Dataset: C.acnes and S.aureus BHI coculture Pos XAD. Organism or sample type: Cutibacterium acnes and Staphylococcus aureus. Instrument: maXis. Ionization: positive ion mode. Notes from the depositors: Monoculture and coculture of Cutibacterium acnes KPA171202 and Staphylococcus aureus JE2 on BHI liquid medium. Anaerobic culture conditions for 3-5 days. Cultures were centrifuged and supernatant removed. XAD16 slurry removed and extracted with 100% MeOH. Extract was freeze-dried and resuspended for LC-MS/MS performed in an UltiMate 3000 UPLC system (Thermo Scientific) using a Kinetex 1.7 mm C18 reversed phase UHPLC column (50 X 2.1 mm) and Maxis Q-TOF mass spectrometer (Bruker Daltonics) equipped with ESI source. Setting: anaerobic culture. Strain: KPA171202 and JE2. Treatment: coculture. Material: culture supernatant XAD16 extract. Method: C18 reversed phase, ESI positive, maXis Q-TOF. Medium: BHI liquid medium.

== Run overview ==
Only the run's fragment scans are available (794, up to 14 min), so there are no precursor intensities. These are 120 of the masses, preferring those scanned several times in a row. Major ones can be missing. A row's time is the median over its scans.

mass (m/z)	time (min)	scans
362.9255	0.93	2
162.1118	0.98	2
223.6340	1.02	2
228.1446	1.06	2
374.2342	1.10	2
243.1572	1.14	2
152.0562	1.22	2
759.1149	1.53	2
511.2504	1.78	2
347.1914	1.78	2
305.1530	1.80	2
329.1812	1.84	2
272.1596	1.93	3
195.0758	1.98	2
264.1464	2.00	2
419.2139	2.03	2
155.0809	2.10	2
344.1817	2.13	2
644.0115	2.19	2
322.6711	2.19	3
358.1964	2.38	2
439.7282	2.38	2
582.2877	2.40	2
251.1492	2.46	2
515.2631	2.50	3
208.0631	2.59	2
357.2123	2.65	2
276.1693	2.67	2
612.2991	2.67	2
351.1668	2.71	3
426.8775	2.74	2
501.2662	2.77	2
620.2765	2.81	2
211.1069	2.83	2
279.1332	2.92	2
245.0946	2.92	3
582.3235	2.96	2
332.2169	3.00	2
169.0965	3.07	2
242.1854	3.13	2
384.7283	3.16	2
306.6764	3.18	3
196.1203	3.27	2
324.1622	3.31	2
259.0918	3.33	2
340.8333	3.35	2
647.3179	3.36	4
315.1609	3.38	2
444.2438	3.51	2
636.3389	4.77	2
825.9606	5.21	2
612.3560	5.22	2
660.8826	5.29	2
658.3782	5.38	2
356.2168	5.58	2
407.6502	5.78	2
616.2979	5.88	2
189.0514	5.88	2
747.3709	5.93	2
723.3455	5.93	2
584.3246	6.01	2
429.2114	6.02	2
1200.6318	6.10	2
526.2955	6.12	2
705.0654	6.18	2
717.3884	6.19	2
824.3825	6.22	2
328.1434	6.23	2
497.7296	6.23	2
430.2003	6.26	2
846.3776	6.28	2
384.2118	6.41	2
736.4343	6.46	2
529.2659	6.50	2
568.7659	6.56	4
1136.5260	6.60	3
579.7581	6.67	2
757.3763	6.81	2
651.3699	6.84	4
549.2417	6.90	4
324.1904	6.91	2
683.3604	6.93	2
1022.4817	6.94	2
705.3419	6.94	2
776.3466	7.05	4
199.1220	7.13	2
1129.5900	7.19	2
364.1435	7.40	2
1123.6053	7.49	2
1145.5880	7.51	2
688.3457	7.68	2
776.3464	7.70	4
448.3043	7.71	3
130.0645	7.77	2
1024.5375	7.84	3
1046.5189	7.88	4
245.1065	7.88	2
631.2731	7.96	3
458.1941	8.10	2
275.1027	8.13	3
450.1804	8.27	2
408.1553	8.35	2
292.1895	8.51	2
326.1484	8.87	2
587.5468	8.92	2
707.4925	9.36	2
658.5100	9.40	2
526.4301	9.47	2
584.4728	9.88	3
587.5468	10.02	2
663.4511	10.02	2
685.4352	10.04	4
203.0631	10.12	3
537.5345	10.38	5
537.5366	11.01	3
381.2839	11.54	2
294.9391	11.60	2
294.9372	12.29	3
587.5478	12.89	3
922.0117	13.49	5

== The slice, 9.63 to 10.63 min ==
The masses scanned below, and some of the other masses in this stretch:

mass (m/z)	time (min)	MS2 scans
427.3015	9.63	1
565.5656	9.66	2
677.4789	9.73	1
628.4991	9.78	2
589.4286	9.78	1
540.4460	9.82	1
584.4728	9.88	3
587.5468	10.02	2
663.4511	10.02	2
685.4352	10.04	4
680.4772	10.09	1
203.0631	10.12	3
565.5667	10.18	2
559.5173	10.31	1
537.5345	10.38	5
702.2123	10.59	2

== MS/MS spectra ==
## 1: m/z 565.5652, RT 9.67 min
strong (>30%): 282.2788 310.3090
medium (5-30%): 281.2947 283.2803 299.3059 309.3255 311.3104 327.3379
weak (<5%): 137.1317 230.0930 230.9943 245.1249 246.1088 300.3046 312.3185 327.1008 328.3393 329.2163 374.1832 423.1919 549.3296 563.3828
Likely N-[2-(hexadecanoylamino)ethyl]octadecanamide, CCCCCCCCCCCCCCCCCC(=O)NCCNC(=O)CCCCCCCCCCCCCCC or a close isomer (C36H72N2O2, [M+H]+). Class: Fatty Acyls.
Peak formulas, by exact mass:
  m/z 281.2947 C18H37N2+
  m/z 282.2788 C18H36NO+
  m/z 299.3059 C18H39N2O+
  m/z 309.3255 C20H41N2+
  m/z 310.3090 C20H40NO+

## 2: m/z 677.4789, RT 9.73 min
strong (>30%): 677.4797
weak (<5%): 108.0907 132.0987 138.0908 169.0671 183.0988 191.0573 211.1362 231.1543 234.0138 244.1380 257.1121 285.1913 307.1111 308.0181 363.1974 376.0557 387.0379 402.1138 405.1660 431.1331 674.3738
Ion formula probably C34H70NaO11+. This ion alone may not settle the call.

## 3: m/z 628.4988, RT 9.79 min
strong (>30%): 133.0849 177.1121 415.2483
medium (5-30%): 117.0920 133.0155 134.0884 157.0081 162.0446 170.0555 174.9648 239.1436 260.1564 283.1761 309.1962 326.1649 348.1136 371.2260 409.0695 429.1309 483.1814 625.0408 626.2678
C32H70NO10+; most likely C32H66O10 as [M+NH4]+. No structure assigned. Class: Organooxygen compounds.
Chance of each structure for C32H66O10 [M+NH4]+:
  0.43 CCCCCCCCCCCCCCOCCOCCOCCOCCOCCOCCOCCOCCOCCO
  0.05 CC(C)(C)OCCCCCCCCCCCCOCCOCCOCCOCCOCCOCCOCCOCCO
  0.52 none of these
Peak formulas, by exact mass:
  m/z 133.0849 C6H13O3+
  m/z 177.1121 C8H17O4+
  m/z 371.2260 C16H35O9+

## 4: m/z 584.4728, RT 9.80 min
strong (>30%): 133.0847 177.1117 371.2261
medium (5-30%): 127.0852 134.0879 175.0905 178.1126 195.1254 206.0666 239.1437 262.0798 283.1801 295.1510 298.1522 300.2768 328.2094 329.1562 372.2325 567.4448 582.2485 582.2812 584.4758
Tentatively CCCCCCCCCCCCCCOCCOCCOCCOCCOCCOCCOCCOCCO or a related isomer (C30H62O9, [M+NH4]+). This scan alone may not settle the call.
Peak formulas, by exact mass:
  m/z 133.0847 C6H13O3+
  m/z 177.1117 C8H17O4+
  m/z 195.1254 C11H17NO2+•
  m/z 371.2261 C16H35O9+
  m/z 567.4448 C30H63O9+ (loss of NH3)
  m/z 584.4758 C30H66NO9+ precursor

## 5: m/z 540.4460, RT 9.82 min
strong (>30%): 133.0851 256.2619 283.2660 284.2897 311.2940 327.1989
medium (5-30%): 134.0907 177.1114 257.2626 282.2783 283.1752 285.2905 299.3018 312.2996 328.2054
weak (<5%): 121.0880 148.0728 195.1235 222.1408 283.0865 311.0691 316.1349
Ion formula probably C28H62NO8+.
Peak formulas, by exact mass:
  m/z 256.2619 C16H34NO+
  m/z 282.2783 C18H36NO+
  m/z 283.1752 C12H27O7+
  m/z 327.1989 C14H31O8+

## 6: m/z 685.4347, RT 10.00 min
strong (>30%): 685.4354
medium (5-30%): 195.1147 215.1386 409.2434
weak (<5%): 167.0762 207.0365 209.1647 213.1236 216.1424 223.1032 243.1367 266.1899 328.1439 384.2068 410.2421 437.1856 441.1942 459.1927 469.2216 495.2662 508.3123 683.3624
The ion is C42H63NaO4P+. This ion alone may not settle the call.

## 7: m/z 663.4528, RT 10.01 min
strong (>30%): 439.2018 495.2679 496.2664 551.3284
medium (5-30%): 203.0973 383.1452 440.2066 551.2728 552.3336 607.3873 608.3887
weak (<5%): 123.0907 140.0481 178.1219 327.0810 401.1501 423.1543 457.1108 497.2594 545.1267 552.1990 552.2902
Neutral formula C42H63O4P ([M+H]+); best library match Tris(2,4-di-tert-butylphenyl)phosphate, SMILES CC(C)(C)c1ccc(OP(=O)(Oc2ccc(C(C)(C)C)cc2C(C)(C)C)Oc2ccc(C(C)(C)C)cc2C(C)(C)C)c(C(C)(C)C)c1. (Organic acids and derivatives > Organic phosphoric acids and derivatives).
Peak formulas, by exact mass:
  m/z 439.2018 C26H32O4P+
  m/z 551.3284 C34H48O4P+
  m/z 607.3873 C38H56O4P+ (loss of C4H8)

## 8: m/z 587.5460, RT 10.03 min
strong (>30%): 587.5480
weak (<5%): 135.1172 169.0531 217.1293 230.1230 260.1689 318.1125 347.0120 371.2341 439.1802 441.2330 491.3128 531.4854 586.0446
The ion is C36H72N2NaO2+. This ion alone may not settle the call.

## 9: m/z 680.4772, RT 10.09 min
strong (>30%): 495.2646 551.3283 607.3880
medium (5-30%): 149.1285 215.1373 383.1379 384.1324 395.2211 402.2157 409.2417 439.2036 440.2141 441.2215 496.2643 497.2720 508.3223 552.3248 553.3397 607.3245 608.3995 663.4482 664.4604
Appears at about the same time as scan 7, and together they fit one molecule, C42H63O4P, as [M+H]+ there and [M+NH4]+ here. [M+NH4]+ of C42H63O4P, probably Tris(2,4-di-tert-butylphenyl)phosphate, CC(C)(C)c1ccc(OP(=O)(Oc2ccc(C(C)(C)C)cc2C(C)(C)C)Oc2ccc(C(C)(C)C)cc2C(C)(C)C)c(C(C)(C)C)c1.
Chance of each structure for C42H63O4P [M+NH4]+:
  0.71 Tris(2,4-di-tert-butylphenyl)phosphate, CC(C)(C)c1ccc(OP(=O)(Oc2ccc(C(C)(C)C)cc2C(C)(C)C)Oc2ccc(C(C)(C)C)cc2C(C)(C)C)c(C(C)(C)C)c1
  0.29 none of these
Peak formulas, by exact mass:
  m/z 383.1379 C22H24O4P+
  m/z 384.1324 C21H23NO4P+
  m/z 402.2157 C23H33NO3P+
  m/z 439.2036 C26H32O4P+
  m/z 495.2646 C30H40O4P+
  m/z 551.3283 C34H48O4P+
  m/z 553.3397 C34H50O4P+
  m/z 607.3880 C38H56O4P+ (loss of C4H11N)
  m/z 608.3995 C38H57O4P+•
  m/z 663.4482 C42H64O4P+ (loss of NH3)
  m/z 664.4604 C42H65O4P+•

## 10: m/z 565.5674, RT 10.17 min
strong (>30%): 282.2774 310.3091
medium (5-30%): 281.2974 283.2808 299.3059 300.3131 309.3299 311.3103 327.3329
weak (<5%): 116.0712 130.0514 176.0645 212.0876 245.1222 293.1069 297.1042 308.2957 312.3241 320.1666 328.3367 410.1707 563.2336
Tentatively N-[2-(hexadecanoylamino)ethyl]octadecanamide, CCCCCCCCCCCCCCCCCC(=O)NCCNC(=O)CCCCCCCCCCCCCCC or a related isomer (C36H72N2O2, [M+H]+). Class: Fatty Acyls. This scan alone may not settle the call.
Peak formulas, by exact mass:
  m/z 282.2774 C18H36NO+
  m/z 299.3059 C18H39N2O+
  m/z 310.3091 C20H40NO+

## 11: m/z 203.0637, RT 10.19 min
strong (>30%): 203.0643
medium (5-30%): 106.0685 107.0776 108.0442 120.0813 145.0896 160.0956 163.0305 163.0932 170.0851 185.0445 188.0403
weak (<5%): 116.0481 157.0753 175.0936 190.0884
Low-mass fragments fit 157.0753 C10H9N2+, 116.0481 C8H6N+.

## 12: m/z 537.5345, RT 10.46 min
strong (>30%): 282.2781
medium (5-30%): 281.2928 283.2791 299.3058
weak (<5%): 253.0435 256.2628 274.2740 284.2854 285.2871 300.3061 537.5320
Tentatively N-[2-(hexadecanoylamino)ethyl]hexadecanamide, CCCCCCCCCCCCCCCC(=O)NCCNC(=O)CCCCCCCCCCCCCCC or a related isomer (C34H68N2O2, [M+H]+). Class: Fatty Acyls.
Peak formulas, by exact mass:
  m/z 281.2928 C18H37N2+
  m/z 282.2781 C18H36NO+
  m/z 299.3058 C18H39N2O+
  m/z 537.5320 C34H69N2O2+ precursor

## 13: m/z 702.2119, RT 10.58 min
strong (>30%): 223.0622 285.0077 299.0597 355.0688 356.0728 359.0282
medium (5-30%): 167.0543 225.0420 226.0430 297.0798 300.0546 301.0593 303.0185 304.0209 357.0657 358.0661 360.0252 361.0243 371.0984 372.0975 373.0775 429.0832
Reads as siloxane background ion.

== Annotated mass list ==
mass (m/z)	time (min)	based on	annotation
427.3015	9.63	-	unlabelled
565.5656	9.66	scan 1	likely N-[2-(hexadecanoylamino)ethyl]octadecanamide or an isomer, C36H72N2O2 [M+H]+, usually a lab contaminant
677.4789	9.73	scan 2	tentatively C34H70NaO11+
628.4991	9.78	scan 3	probably C32H66O10 [M+NH4]+
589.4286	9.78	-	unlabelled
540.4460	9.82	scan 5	tentatively C28H62NO8+
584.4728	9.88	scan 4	tentatively CCCCCCCCCCCCCCOCCOCCOCCOCCOCCOCCOCCOCCO or an isomer, C30H62O9 [M+NH4]+, usually a lab contaminant
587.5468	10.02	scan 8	probably C36H72N2NaO2+
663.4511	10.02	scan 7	putatively Tris(2,4-di-tert-butylphenyl)phosphate, C42H63O4P [M+H]+, usually a lab contaminant
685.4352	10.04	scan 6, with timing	probably [M+Na]+ of the molecule that gives 663.4511 (putatively Tris(2,4-di-tert-butylphenyl)phosphate), usually a lab contaminant
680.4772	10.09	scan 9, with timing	probably [M+NH4]+ of the molecule that gives 663.4511 (putatively Tris(2,4-di-tert-butylphenyl)phosphate), usually a lab contaminant
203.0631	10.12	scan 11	unlabelled
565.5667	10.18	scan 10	tentatively N-[2-(hexadecanoylamino)ethyl]octadecanamide or an isomer, C36H72N2O2 [M+H]+, usually a lab contaminant
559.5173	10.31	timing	probably [M+Na]+ of the molecule that gives 537.5345 (tentatively N-[2-(hexadecanoylamino)ethyl]hexadecanamide or an isomer), usually a lab contaminant
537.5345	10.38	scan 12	tentatively N-[2-(hexadecanoylamino)ethyl]hexadecanamide or an isomer, C34H68N2O2 [M+H]+, usually a lab contaminant
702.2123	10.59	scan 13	probably a siloxane background ion

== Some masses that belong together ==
- At 10.02 min, 3 masses probably come from one molecule, putatively Tris(2,4-di-tert-butylphenyl)phosphate (C42H63O4P), usually a lab contaminant: 663.4511 [M+H]+, 685.4352 [M+Na]+ and 680.4772 [M+NH4]+.
- At 10.38 min, 2 masses probably come from one molecule, tentatively N-[2-(hexadecanoylamino)ethyl]hexadecanamide or an isomer (C34H68N2O2), usually a lab contaminant: 537.5345 [M+H]+ and 559.5173 [M+Na]+.